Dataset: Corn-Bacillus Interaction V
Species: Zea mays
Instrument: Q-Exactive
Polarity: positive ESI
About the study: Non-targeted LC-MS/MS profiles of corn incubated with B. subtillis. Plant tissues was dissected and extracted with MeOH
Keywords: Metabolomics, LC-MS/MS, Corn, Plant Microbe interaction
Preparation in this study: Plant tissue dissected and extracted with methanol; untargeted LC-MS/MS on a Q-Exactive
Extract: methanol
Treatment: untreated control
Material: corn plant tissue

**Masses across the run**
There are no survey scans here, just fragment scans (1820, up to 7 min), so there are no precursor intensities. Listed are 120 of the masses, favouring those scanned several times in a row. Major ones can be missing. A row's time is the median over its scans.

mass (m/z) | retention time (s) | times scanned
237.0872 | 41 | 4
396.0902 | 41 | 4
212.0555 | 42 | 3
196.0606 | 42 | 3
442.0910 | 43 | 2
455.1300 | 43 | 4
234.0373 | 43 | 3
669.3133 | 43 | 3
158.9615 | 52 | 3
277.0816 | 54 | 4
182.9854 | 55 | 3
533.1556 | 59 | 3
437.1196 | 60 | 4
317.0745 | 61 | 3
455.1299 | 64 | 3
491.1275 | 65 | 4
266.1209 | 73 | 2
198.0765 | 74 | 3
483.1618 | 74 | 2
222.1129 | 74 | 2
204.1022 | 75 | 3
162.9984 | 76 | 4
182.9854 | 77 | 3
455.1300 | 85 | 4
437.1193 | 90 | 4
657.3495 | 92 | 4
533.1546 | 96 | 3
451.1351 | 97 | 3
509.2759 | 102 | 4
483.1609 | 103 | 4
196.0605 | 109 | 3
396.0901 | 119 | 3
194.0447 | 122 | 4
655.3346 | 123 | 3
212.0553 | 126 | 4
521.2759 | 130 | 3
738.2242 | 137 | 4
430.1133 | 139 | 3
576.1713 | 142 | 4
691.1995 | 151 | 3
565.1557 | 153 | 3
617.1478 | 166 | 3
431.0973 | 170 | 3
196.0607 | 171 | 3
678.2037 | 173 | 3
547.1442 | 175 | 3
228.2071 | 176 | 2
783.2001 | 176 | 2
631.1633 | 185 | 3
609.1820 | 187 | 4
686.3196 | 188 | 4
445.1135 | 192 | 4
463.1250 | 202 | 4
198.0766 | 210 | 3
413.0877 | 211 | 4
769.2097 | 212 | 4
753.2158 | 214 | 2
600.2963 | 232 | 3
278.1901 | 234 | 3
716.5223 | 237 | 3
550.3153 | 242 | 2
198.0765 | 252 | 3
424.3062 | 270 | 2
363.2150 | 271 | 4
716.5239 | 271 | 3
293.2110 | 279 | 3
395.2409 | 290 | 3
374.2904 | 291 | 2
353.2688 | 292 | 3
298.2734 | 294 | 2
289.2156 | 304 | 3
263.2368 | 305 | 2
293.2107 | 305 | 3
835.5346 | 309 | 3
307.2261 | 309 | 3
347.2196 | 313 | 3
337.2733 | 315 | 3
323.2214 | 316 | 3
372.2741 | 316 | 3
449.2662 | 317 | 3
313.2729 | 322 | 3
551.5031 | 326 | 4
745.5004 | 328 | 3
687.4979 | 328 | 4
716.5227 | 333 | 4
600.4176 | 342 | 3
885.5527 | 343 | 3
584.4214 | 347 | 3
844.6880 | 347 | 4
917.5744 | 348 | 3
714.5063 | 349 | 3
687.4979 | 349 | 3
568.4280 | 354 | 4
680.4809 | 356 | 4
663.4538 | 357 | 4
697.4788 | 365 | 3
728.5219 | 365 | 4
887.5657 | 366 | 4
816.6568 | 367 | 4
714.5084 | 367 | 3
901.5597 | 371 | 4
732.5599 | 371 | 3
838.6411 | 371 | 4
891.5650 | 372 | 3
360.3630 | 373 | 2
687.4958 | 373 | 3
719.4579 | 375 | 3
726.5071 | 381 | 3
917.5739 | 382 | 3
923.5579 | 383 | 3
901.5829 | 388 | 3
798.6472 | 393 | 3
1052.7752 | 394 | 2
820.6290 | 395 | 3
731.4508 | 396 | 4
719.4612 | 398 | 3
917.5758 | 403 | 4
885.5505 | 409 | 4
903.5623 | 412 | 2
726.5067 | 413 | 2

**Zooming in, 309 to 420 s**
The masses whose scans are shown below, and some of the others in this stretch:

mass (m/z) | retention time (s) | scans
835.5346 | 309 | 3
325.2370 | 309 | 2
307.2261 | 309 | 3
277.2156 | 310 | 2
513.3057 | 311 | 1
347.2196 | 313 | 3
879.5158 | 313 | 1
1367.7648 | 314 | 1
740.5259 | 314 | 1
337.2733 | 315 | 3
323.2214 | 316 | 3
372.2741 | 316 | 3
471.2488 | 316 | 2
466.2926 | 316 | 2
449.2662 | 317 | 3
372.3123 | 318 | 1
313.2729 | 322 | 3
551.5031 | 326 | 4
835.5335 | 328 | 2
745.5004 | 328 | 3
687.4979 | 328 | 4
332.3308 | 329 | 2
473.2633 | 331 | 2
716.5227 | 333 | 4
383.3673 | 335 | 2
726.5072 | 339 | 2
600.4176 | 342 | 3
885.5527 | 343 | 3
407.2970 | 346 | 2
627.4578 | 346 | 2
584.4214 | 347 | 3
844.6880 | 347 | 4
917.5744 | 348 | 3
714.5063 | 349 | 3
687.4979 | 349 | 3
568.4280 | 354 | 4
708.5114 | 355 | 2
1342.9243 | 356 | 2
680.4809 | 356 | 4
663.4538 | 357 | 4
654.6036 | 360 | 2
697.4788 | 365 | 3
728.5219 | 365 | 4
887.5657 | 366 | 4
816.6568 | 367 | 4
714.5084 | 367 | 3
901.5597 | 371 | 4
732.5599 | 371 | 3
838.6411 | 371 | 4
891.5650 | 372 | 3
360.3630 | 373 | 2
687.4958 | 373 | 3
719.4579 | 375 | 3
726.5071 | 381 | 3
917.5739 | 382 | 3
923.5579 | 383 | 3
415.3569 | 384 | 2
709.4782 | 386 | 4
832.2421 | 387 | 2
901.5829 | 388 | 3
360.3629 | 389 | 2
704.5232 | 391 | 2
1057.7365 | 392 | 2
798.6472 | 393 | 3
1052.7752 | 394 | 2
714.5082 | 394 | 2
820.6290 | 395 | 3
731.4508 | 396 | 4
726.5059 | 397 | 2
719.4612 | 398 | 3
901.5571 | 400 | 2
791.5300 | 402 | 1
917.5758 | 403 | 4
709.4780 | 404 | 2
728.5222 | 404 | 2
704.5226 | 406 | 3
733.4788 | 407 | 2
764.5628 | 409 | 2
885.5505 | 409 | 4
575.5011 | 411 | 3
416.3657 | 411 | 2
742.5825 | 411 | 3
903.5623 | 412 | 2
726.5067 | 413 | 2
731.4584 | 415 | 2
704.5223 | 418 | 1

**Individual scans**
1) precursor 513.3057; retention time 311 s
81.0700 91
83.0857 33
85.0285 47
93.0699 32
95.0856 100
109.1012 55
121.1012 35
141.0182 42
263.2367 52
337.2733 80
[M+H-H2O]+ of C27H46O10; a weak lead is CCCCCCCCC=CCCCCCCCC(=O)OCC(O)COC(=O)CC(O)(CC(=O)O)C(=O)O or something close to it. Confidence 0.51. Likely class: Fatty Acyls.
Annotated peaks: 81.0700: C6H9+ | 83.0857: C6H11+ | 85.0285: C4H5O2+ | 93.0699: C7H9+ | 95.0856: C7H11+ | 109.1012: C8H13+ | 121.1012: C9H13+ | 141.0182: C6H5O4+ | 263.2367: C18H31O+ | 337.2733: C21H37O3+

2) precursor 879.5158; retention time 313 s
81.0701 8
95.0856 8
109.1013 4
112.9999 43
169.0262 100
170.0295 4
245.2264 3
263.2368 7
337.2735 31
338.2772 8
By mass alone: 95.0856 C7H11+, 81.0701 C6H9+. No confident formula. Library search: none.

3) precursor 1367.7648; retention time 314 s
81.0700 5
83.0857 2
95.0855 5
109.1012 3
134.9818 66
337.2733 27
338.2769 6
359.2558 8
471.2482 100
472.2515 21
By mass alone: 95.0855 C7H11+, 81.0700 C6H9+. No confident formula. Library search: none.

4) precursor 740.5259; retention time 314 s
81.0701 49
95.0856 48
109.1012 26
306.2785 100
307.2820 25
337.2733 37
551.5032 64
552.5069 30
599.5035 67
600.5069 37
Tentative composition C41H75NO8P+. A better scan would help confirm this. Confidence 0.83.
Annotated peaks: 81.0701: C6H9+ | 95.0856: C7H11+ | 109.1012: C8H13+ | 306.2785: C20H36NO+ | 337.2733: C21H37O3+ | 551.5032: C35H67O4+ | 599.5035: C39H67O4+

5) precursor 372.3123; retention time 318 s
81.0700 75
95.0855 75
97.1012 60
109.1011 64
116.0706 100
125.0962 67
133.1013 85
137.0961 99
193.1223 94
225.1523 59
Tentative composition C21H42NO4+. Confidence 0.80.
Annotated peaks: 81.0700: C6H9+ | 95.0855: C7H11+ | 97.1012: C7H13+ | 109.1011: C8H13+ | 116.0706: C5H10NO2+ | 125.0962: C8H13O+ | 133.1013: C10H13+ | 137.0961: C9H13O+ | 193.1223: C12H17O2+

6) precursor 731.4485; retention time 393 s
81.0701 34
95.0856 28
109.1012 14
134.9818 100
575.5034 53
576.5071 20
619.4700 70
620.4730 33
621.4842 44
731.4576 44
By mass alone: 109.1012 C8H13+, 95.0856 C7H11+, 81.0701 C6H9+. No confident formula. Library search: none.

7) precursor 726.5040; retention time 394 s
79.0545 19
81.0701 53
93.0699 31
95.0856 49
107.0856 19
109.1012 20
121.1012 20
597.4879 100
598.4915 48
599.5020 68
[M+NH4]+ of C40H69O8P; a weak lead is CCC=CCC=CCC=CCCCCCCCC(=O)OC(COC(=O)CCCCCCCC=CCC=CCCCCC)COP(=O)(O)OC or something close to it. Confidence 0.64. Likely class: Glycerophospholipids.
Annotated peaks: 79.0545: C6H7+ | 81.0701: C6H9+ | 93.0699: C7H9+ | 95.0856: C7H11+ | 107.0856: C8H11+ | 109.1012: C8H13+ | 121.1012: C9H13+ | 599.5020: C39H67O4+

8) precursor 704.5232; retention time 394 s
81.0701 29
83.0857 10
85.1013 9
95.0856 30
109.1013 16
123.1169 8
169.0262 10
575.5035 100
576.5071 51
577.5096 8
[M+NH4]+ of C38H71O8P; a weak lead is CCCCCC=CCC=CCCCCCCCC(=O)OC(COC(=O)CCCCCCCCCCCCCCC)COP(=O)(O)OC or something close to it. Confidence 0.54. Likely class: Glycerophospholipids.
Annotated peaks: 81.0701: C6H9+ | 83.0857: C6H11+ | 85.1013: C6H13+ | 95.0856: C7H11+ | 109.1013: C8H13+ | 123.1169: C9H15+ | 169.0262: C4H10O5P+ | 575.5035: C37H67O4+

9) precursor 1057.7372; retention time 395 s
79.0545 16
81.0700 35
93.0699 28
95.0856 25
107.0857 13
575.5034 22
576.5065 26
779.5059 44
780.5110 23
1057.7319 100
By mass alone: 107.0857 C8H11+, 95.0856 C7H11+, 93.0699 C7H9+, 81.0700 C6H9+, 79.0545 C6H7+. No confident formula. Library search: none.

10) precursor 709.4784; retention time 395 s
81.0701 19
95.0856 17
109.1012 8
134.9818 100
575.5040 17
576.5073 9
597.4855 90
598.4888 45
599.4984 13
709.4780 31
Likely formula C38H71O8P ([M+Na]+, ion C38H71NaO8P+). Confidence 0.97. Likely class: Glycerophospholipids.
Candidates for C38H71O8P [M+Na]+, with the chance of each: CCCCCC=CCC=CCCCCCCCC(=O)OC(COC(=O)CCCCCCCCCCCCCCC)COP(=O)(O)OC, p=21% | CCCC=CCC=CCCCCCCCC(=O)OC(COC(=O)CCCCCCCCCCCCCCCCC)COP(=O)(O)OC, p=4% | CCCCCC=CCC=CCCCCCCCCCC(=O)OC(COC(=O)CCCCCCCCCCCCC)COP(=O)(O)OC, p=3% | CCCCCCC=CCC=CCCCCCCCC(=O)OC(COC(=O)CCCCCCCCCCCCCC)COP(=O)(O)OC, p=3% | none of these, p=69%
Annotated peaks: 81.0701: C6H9+ | 95.0856: C7H11+ | 109.1012: C8H13+ | 134.9818: CH5NaO4P+ | 575.5040: C37H67O4+ | 709.4780: C38H71NaO8P+ precursor

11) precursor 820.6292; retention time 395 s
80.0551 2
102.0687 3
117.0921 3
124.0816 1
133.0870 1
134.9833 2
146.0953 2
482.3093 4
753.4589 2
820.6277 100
Ion formula C46H87NNaO9+; adduct and structure open. Another ion of the same compound would help confirm this.

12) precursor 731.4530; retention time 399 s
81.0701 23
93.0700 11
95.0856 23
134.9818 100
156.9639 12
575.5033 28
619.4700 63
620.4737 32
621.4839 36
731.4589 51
By mass alone: 95.0856 C7H11+, 93.0700 C7H9+, 81.0701 C6H9+. No confident formula. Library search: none.

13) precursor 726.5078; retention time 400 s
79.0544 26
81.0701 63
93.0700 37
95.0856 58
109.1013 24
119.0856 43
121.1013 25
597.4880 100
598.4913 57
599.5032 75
Tentative composition C38H74NNaO8P+. Another ion of the same compound would help confirm this. Confidence 0.83.
Annotated peaks: 79.0544: C6H7+ | 81.0701: C6H9+ | 93.0700: C7H9+ | 95.0856: C7H11+ | 109.1013: C8H13+ | 119.0856: C9H11+ | 121.1013: C9H13+ | 598.4913: C33H70NNaO4P+

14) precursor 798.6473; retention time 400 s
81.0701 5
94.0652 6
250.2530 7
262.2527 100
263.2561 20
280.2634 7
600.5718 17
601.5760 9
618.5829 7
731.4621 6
A weak lead: HexCer 40:2;O3, C46H87NO9, [M+H]+. Confidence 0.50.
Annotated peaks: 81.0701: C6H9+ | 94.0652: C6H8N+ | 250.2530: C17H32N+ | 262.2527: C18H32N+ | 280.2634: C18H34NO+ | 600.5718: C40H74NO2+ | 601.5760: C37H77O5+ | 618.5829: C40H76NO3+

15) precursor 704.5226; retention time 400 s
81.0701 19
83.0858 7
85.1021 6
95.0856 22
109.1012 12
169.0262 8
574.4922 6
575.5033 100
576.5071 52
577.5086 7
Likely formula C38H71O8P ([M+NH4]+, ion C38H75NO8P+). Confidence 0.97. Likely class: Glycerophospholipids.
Annotated peaks: 81.0701: C6H9+ | 83.0858: C6H11+ | 85.1021: C6H13+ | 95.0856: C7H11+ | 109.1012: C8H13+ | 169.0262: C4H10O5P+ | 575.5033: C37H67O4+

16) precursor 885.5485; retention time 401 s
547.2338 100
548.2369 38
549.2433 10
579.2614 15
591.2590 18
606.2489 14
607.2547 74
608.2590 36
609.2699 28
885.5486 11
Likely formula C55H72N4O6 ([M+H]+, ion C55H73N4O6+). Confidence 0.87. Likely class: Tetrapyrroles and derivatives.
Annotated peaks: 547.2338: C33H31N4O4+ | 579.2614: C34H35N4O5+ | 591.2590: C35H35N4O5+ | 606.2489: C35H34N4O6+• | 607.2547: C35H35N4O6+ | 609.2699: C35H37N4O6+ | 885.5486: C55H73N4O6+ precursor

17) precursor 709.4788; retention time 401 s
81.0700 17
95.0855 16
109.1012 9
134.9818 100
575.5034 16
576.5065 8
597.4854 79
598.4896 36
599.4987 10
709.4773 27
Likely formula C38H71O8P ([M+Na]+, ion C38H71NaO8P+). Confidence 0.93. Likely class: Glycerophospholipids.
Annotated peaks: 81.0700: C6H9+ | 95.0855: C7H11+ | 109.1012: C8H13+ | 134.9818: CH5NaO4P+ | 709.4773: C38H71NaO8P+ precursor

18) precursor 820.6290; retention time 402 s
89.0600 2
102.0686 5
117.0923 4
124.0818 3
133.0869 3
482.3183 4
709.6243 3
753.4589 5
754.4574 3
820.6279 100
Comes out with scan 14, and the two masses fit one molecule, C46H87NO9, as [M+H]+ there and [M+Na]+ here. The ion is then C46H87NNaO9+.

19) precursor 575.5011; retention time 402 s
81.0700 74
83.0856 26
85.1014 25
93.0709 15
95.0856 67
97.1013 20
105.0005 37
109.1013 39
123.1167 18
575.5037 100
Tentative composition C37H67O4+. The call may need more than this one scan. Confidence 0.70.
Annotated peaks: 81.0700: C6H9+ | 83.0856: C6H11+ | 85.1014: C6H13+ | 93.0709: C7H9+ | 95.0856: C7H11+ | 97.1013: C7H13+ | 109.1013: C8H13+ | 123.1167: C9H15+ | 575.5037: C37H67O4+ precursor

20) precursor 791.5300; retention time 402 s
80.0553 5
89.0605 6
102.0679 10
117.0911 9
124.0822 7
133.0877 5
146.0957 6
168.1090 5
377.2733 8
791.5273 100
By mass alone: 117.0911 C6H13O2+. No confident formula. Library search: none.

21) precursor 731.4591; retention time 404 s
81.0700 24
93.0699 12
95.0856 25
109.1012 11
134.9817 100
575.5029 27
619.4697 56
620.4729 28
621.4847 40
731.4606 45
By mass alone: 109.1012 C8H13+, 95.0856 C7H11+, 93.0699 C7H9+, 81.0700 C6H9+. No confident formula. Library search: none.

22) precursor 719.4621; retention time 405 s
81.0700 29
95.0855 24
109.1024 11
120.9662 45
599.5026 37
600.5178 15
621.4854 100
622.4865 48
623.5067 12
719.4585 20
Tentative composition C39H69NaO8P+. Confidence 0.55.
Annotated peaks: 81.0700: C6H9+ | 95.0855: C7H11+ | 599.5026: C37H68NaO4+ | 621.4854: C39H66NaO4+ (loss of H3PO4) | 719.4585: C39H69NaO8P+ precursor

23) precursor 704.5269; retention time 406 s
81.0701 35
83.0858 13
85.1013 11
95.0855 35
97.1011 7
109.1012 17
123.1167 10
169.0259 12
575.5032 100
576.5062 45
Likely formula C38H71O8P ([M+NH4]+, ion C38H75NO8P+). Confidence 0.97. Likely class: Glycerophospholipids.
Annotated peaks: 81.0701: C6H9+ | 83.0858: C6H11+ | 85.1013: C6H13+ | 95.0855: C7H11+ | 97.1011: C7H13+ | 109.1012: C8H13+ | 123.1167: C9H15+ | 169.0259: C4H10O5P+ | 575.5032: C37H67O4+

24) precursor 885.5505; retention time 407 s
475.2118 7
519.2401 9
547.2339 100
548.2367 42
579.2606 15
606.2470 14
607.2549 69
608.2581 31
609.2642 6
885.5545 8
Likely formula C55H72N4O6 ([M+H]+, ion C55H73N4O6+). Confidence 0.89. Likely class: Tetrapyrroles and derivatives.
Annotated peaks: 519.2401: C32H31N4O3+ | 547.2339: C33H31N4O4+ | 579.2606: C34H35N4O5+ | 606.2470: C35H34N4O6+• | 607.2549: C35H35N4O6+ | 885.5545: C55H73N4O6+ precursor

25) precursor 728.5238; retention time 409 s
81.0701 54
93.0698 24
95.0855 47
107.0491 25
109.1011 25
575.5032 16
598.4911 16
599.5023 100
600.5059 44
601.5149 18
[M+NH4]+ of C40H71O8P; probably CCCCCC=CCC=CCCCCCCCC(=O)OCC(COP(=O)(O)OC)OC(=O)CCCCCCCC=CCC=CCCCCC or a near isomer. Confidence 0.71.
Annotated peaks: 81.0701: C6H9+ | 93.0698: C7H9+ | 95.0855: C7H11+ | 107.0491: C7H7O+ | 109.1011: C8H13+ | 575.5032: C37H67O4+ | 599.5023: C39H67O4+

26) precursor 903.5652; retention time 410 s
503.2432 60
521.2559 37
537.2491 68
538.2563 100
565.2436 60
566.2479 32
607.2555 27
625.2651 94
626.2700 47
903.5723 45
Likely formula C55H74N4O7 ([M+H]+, ion C55H75N4O7+). Confidence 0.72. Likely class: Tetrapyrroles and derivatives. A better scan would help confirm this.
Candidates for C55H74N4O7 [M+H]+, with the chance of each: C=Cc1c(C)c2cc3nc(c4c5nc(cc6[nH]c(cc1[nH]2)c(C)c6CC)C(C)=C5C(=O)OC4(O)C(=O)OC)C(CCC(=O)OCC=C(C)CCCC(C)CCCC(C)CCCC(C)C)C3C, p=9% | CCC1=C(C)C2=NC1=CC1=C(C)C3=C(O)C(O)(C(=O)OC)C(=C4NC(=CC5=NC(=C2)C(C(C)=O)=C5C)C(C)C4CCC(=O)OCC=C(C)CCCC(C)CCCC(C)CCCC(C)C)C3=N1, p=5% | none of these, p=86%
Annotated peaks: 521.2559: C32H33N4O3+ | 537.2491: C32H33N4O4+ | 538.2563: C29H36N3O7+ | 565.2436: C33H33N4O5+ | 607.2555: C35H35N4O6+ | 625.2651: C35H37N4O7+ | 903.5723: C55H75N4O7+ precursor

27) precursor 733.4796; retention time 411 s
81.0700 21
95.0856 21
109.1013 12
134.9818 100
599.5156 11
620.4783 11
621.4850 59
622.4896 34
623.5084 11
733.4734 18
Appears at about the same time as scan 25, and the two masses fit one molecule, C40H71O8P, as [M+NH4]+ there and [M+Na]+ here. [M+Na]+ of C40H71O8P; a weak lead is CCCCCC=CCC=CCCCCCCCC(=O)OCC(COP(=O)(O)OC)OC(=O)CCCCCCCC=CCC=CCCCCC or something close to it. A better scan would help confirm this. Confidence 0.58.
Annotated peaks: 81.0700: C6H9+ | 95.0856: C7H11+ | 109.1013: C8H13+ | 134.9818: CH5NaO4P+ | 733.4734: C40H71NaO8P+ precursor

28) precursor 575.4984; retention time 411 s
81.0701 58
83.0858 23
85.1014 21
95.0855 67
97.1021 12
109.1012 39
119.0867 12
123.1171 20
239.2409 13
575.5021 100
By mass alone: 123.1171 C9H15+, 109.1012 C8H13+, 95.0855 C7H11+, 85.1014 C6H13+, 83.0858 C6H11+, 81.0701 C6H9+. Tentative formulas, best first: C32H67N2O6+ 0.09. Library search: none.

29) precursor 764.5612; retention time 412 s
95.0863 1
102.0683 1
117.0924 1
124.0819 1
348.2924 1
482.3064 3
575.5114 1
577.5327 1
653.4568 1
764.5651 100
Tentative composition C42H79NNaO9+. A better scan would help confirm this.

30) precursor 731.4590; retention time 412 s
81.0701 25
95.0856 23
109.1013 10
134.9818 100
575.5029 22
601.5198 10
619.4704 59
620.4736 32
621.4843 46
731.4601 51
By mass alone: 109.1013 C8H13+, 95.0856 C7H11+, 81.0701 C6H9+. No confident formula. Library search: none.

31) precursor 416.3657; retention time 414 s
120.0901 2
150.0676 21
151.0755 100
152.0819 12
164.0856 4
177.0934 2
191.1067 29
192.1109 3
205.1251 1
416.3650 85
By mass alone: 152.0819 C7H10N3O+. Tentative formulas, best first: C24H51NO2P+ 0.11. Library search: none.

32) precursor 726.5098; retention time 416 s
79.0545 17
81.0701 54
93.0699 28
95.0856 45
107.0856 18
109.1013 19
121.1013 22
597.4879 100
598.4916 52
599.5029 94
[M+NH4]+ of C40H69O8P; a weak lead is CCC=CCC=CCC=CCCCCCCCC(=O)OC(COC(=O)CCCCCCCC=CCC=CCCCCC)COP(=O)(O)OC or something close to it. Confidence 0.64. Likely class: Glycerophospholipids.
Annotated peaks: 79.0545: C6H7+ | 81.0701: C6H9+ | 93.0699: C7H9+ | 95.0856: C7H11+ | 107.0856: C8H11+ | 109.1013: C8H13+ | 121.1013: C9H13+ | 599.5029: C39H67O4+

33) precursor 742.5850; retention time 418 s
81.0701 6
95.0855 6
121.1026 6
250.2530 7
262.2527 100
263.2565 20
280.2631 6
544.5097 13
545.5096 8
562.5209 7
Lipid HexCer 36:2;O3 (C42H79NO9, [M+H]+); chains and positions are not fixed. Confidence 0.96.
Annotated peaks: 81.0701: C6H9+ | 95.0855: C7H11+ | 250.2530: C17H32N+ | 262.2527: C18H32N+ | 280.2631: C18H34NO+ | 544.5097: C36H66NO2+ | 545.5096: C40H65+ | 562.5209: C36H68NO3+

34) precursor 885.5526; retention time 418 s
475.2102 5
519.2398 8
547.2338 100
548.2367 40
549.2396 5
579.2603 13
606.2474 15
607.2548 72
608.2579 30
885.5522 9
Elutes with scan 26, and the two masses fit one molecule, C55H74N4O7, as [M+H]+ there and [M+H-H2O]+ here. That would make the ion C55H73N4O6+.
Annotated peaks: 519.2398: C32H31N4O3+ | 547.2338: C33H31N4O4+ | 579.2603: C34H35N4O5+ | 606.2474: C35H34N4O6+• | 607.2548: C35H35N4O6+ | 885.5522: C55H73N4O6+ precursor

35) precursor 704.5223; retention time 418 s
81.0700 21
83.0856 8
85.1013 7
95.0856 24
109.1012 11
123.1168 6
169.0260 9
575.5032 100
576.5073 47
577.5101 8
Likely formula C38H71O8P ([M+NH4]+, ion C38H75NO8P+). Confidence 0.97. Likely class: Glycerophospholipids.
Annotated peaks: 81.0700: C6H9+ | 83.0856: C6H11+ | 85.1013: C6H13+ | 95.0856: C7H11+ | 109.1012: C8H13+ | 123.1168: C9H15+ | 169.0260: C4H10O5P+ | 575.5032: C37H67O4+

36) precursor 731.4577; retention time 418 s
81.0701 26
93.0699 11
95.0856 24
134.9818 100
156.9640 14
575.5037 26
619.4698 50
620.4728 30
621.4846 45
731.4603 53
By mass alone: 95.0856 C7H11+, 93.0699 C7H9+, 81.0701 C6H9+. No confident formula. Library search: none.

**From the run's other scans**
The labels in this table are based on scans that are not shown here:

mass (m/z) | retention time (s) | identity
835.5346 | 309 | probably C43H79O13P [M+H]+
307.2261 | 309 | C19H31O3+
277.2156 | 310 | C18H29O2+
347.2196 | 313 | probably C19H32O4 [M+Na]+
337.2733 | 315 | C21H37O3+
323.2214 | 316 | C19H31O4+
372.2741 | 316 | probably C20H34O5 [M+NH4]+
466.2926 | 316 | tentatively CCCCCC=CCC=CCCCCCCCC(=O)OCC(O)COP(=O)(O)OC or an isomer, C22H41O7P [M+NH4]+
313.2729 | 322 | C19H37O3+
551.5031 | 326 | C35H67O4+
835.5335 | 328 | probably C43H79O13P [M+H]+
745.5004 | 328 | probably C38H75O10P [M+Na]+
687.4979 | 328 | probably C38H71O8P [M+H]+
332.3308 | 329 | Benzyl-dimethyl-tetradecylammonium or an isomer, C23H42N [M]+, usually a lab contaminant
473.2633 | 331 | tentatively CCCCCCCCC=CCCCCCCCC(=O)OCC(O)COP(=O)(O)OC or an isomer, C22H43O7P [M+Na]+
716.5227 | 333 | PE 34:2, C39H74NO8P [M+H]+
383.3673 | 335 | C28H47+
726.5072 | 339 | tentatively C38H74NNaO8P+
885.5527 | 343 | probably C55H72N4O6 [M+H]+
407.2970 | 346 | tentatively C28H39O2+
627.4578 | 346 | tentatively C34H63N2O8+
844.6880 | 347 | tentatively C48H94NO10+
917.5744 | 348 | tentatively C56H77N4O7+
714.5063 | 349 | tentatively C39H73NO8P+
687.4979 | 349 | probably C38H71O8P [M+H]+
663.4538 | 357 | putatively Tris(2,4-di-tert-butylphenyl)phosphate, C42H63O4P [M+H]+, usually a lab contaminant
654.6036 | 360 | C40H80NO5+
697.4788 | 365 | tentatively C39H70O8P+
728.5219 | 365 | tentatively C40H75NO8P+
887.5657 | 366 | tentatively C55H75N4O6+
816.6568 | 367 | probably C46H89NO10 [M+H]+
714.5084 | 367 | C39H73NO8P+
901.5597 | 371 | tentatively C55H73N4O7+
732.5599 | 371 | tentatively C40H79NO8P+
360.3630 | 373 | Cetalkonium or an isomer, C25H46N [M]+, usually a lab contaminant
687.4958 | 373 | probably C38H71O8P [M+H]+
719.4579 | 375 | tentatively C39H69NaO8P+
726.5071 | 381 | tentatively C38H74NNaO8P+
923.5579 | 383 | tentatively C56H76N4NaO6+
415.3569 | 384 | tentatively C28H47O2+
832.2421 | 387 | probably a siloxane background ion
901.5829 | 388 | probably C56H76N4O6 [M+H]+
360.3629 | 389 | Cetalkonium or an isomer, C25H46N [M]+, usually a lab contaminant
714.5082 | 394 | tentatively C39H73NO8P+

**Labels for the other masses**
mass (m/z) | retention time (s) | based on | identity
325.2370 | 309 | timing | probably [M+H]+ of the molecule that gives 347.2196 (C19H32O4)
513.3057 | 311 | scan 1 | tentatively CCCCCCCCC=CCCCCCCCC(=O)OCC(O)COC(=O)CC(O)(CC(=O)O)C(=O)O or an isomer, C27H46O10 [M+H-H2O]+
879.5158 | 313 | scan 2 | unassigned
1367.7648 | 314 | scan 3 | unassigned
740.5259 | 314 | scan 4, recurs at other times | tentatively C41H75NO8P+ (perhaps background, or a peak's tail)
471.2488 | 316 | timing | probably [M+Na]+ of the molecule that gives 466.2926 (tentatively CCCCCC=CCC=CCCCCCCCC(=O)OCC(O)COP(=O)(O)OC or an isomer)
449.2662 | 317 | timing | probably [M+H]+ of the molecule that gives 466.2926 (tentatively CCCCCC=CCC=CCCCCCCCC(=O)OCC(O)COP(=O)(O)OC or an isomer)
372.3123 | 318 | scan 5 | tentatively C21H42NO4+
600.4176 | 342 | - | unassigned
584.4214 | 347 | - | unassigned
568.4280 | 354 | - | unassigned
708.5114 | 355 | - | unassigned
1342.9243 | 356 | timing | probably [2M+NH4]+ of the molecule that gives 663.4538 (putatively Tris(2,4-di-tert-butylphenyl)phosphate), usually a lab contaminant
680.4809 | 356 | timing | probably [M+NH4]+ of the molecule that gives 663.4538 (putatively Tris(2,4-di-tert-butylphenyl)phosphate), usually a lab contaminant
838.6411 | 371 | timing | probably [M+Na]+ of the molecule that gives 816.6568 (C46H89NO10)
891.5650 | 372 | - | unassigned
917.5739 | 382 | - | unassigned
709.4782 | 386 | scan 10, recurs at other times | probably C38H71O8P [M+Na]+ (perhaps background, or a peak's tail)
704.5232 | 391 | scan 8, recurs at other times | tentatively CCCCCC=CCC=CCCCCCCCC(=O)OC(COC(=O)CCCCCCCCCCCCCCC)COP(=O)(O)OC or an isomer, C38H71O8P [M+NH4]+ (perhaps background, or a peak's tail)
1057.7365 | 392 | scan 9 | unassigned
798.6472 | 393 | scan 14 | tentatively HexCer 40:2;O3, C46H87NO9 [M+H]+
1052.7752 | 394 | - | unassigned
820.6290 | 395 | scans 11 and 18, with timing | probably [M+Na]+ of the molecule that gives 798.6472 (tentatively HexCer 40:2;O3)
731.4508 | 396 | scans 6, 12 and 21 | unassigned
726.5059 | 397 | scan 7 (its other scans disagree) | tentatively CCC=CCC=CCC=CCCCCCCCC(=O)OC(COC(=O)CCCCCCCC=CCC=CCCCCC)COP(=O)(O)OC or an isomer, C40H69O8P [M+NH4]+
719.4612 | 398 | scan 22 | tentatively C39H69NaO8P+
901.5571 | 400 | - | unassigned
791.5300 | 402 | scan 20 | unassigned
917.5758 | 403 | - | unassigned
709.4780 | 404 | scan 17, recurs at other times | probably C38H71O8P [M+Na]+ (perhaps background, or a peak's tail)
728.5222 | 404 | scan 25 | likely CCCCCC=CCC=CCCCCCCCC(=O)OCC(COP(=O)(O)OC)OC(=O)CCCCCCCC=CCC=CCCCCC or an isomer, C40H71O8P [M+NH4]+
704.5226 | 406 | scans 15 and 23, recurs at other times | probably C38H71O8P [M+NH4]+ (perhaps background, or a peak's tail)
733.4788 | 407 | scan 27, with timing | probably [M+Na]+ of the molecule that gives 728.5222 (C40H71O8P)
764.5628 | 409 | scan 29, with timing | probably [M+Na]+ of the molecule that gives 742.5825 (HexCer 36:2;O3)
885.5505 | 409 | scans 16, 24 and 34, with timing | probably [M+H-H2O]+ of the molecule that gives 903.5623 (C55H74N4O7)
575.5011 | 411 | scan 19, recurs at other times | tentatively C37H67O4+ (perhaps background, or a peak's tail)
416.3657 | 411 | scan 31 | unassigned
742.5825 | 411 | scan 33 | HexCer 36:2;O3, C42H79NO9 [M+H]+
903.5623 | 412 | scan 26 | probably C55H74N4O7 [M+H]+
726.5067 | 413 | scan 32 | tentatively CCC=CCC=CCC=CCCCCCCCC(=O)OC(COC(=O)CCCCCCCC=CCC=CCCCCC)COP(=O)(O)OC or an isomer, C40H69O8P [M+NH4]+
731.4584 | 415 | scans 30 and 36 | unassigned
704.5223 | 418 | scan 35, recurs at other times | probably C38H71O8P [M+NH4]+ (perhaps background, or a peak's tail)

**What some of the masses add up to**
- At 313 s, 2 masses probably come from one molecule, C19H32O4: 347.2196 [M+Na]+ and 325.2370 [M+H]+.
- At 316 s, 3 masses probably come from one molecule, tentatively CCCCCC=CCC=CCCCCCCCC(=O)OCC(O)COP(=O)(O)OC or an isomer (C22H41O7P): 466.2926 [M+NH4]+, 449.2662 [M+H]+ and 471.2488 [M+Na]+.
- At 357 s, 3 masses probably come from one molecule, putatively Tris(2,4-di-tert-butylphenyl)phosphate (C42H63O4P), usually a lab contaminant: 663.4538 [M+H]+, 680.4809 [M+NH4]+ and 1342.9243 [2M+NH4]+.
- At 367 s, 2 masses probably come from one molecule, C46H89NO10: 816.6568 [M+H]+ and 838.6411 [M+Na]+.
- At 393 s, 2 masses probably come from one molecule, tentatively HexCer 40:2;O3 (C46H87NO9): 798.6472 [M+H]+ and 820.6290 [M+Na]+.
- At 404 s, 2 masses probably come from one molecule, likely CCCCCC=CCC=CCCCCCCCC(=O)OCC(COP(=O)(O)OC)OC(=O)CCCCCCCC=CCC=CCCCCC or an isomer (C40H71O8P): 728.5222 [M+NH4]+ and 733.4788 [M+Na]+.
- At 411 s, 2 masses probably come from one molecule, HexCer 36:2;O3 (C42H79NO9): 742.5825 [M+H]+ and 764.5628 [M+Na]+.
- At 412 s, 2 masses probably come from one molecule, C55H74N4O7: 903.5623 [M+H]+ and 885.5505 [M+H-H2O]+.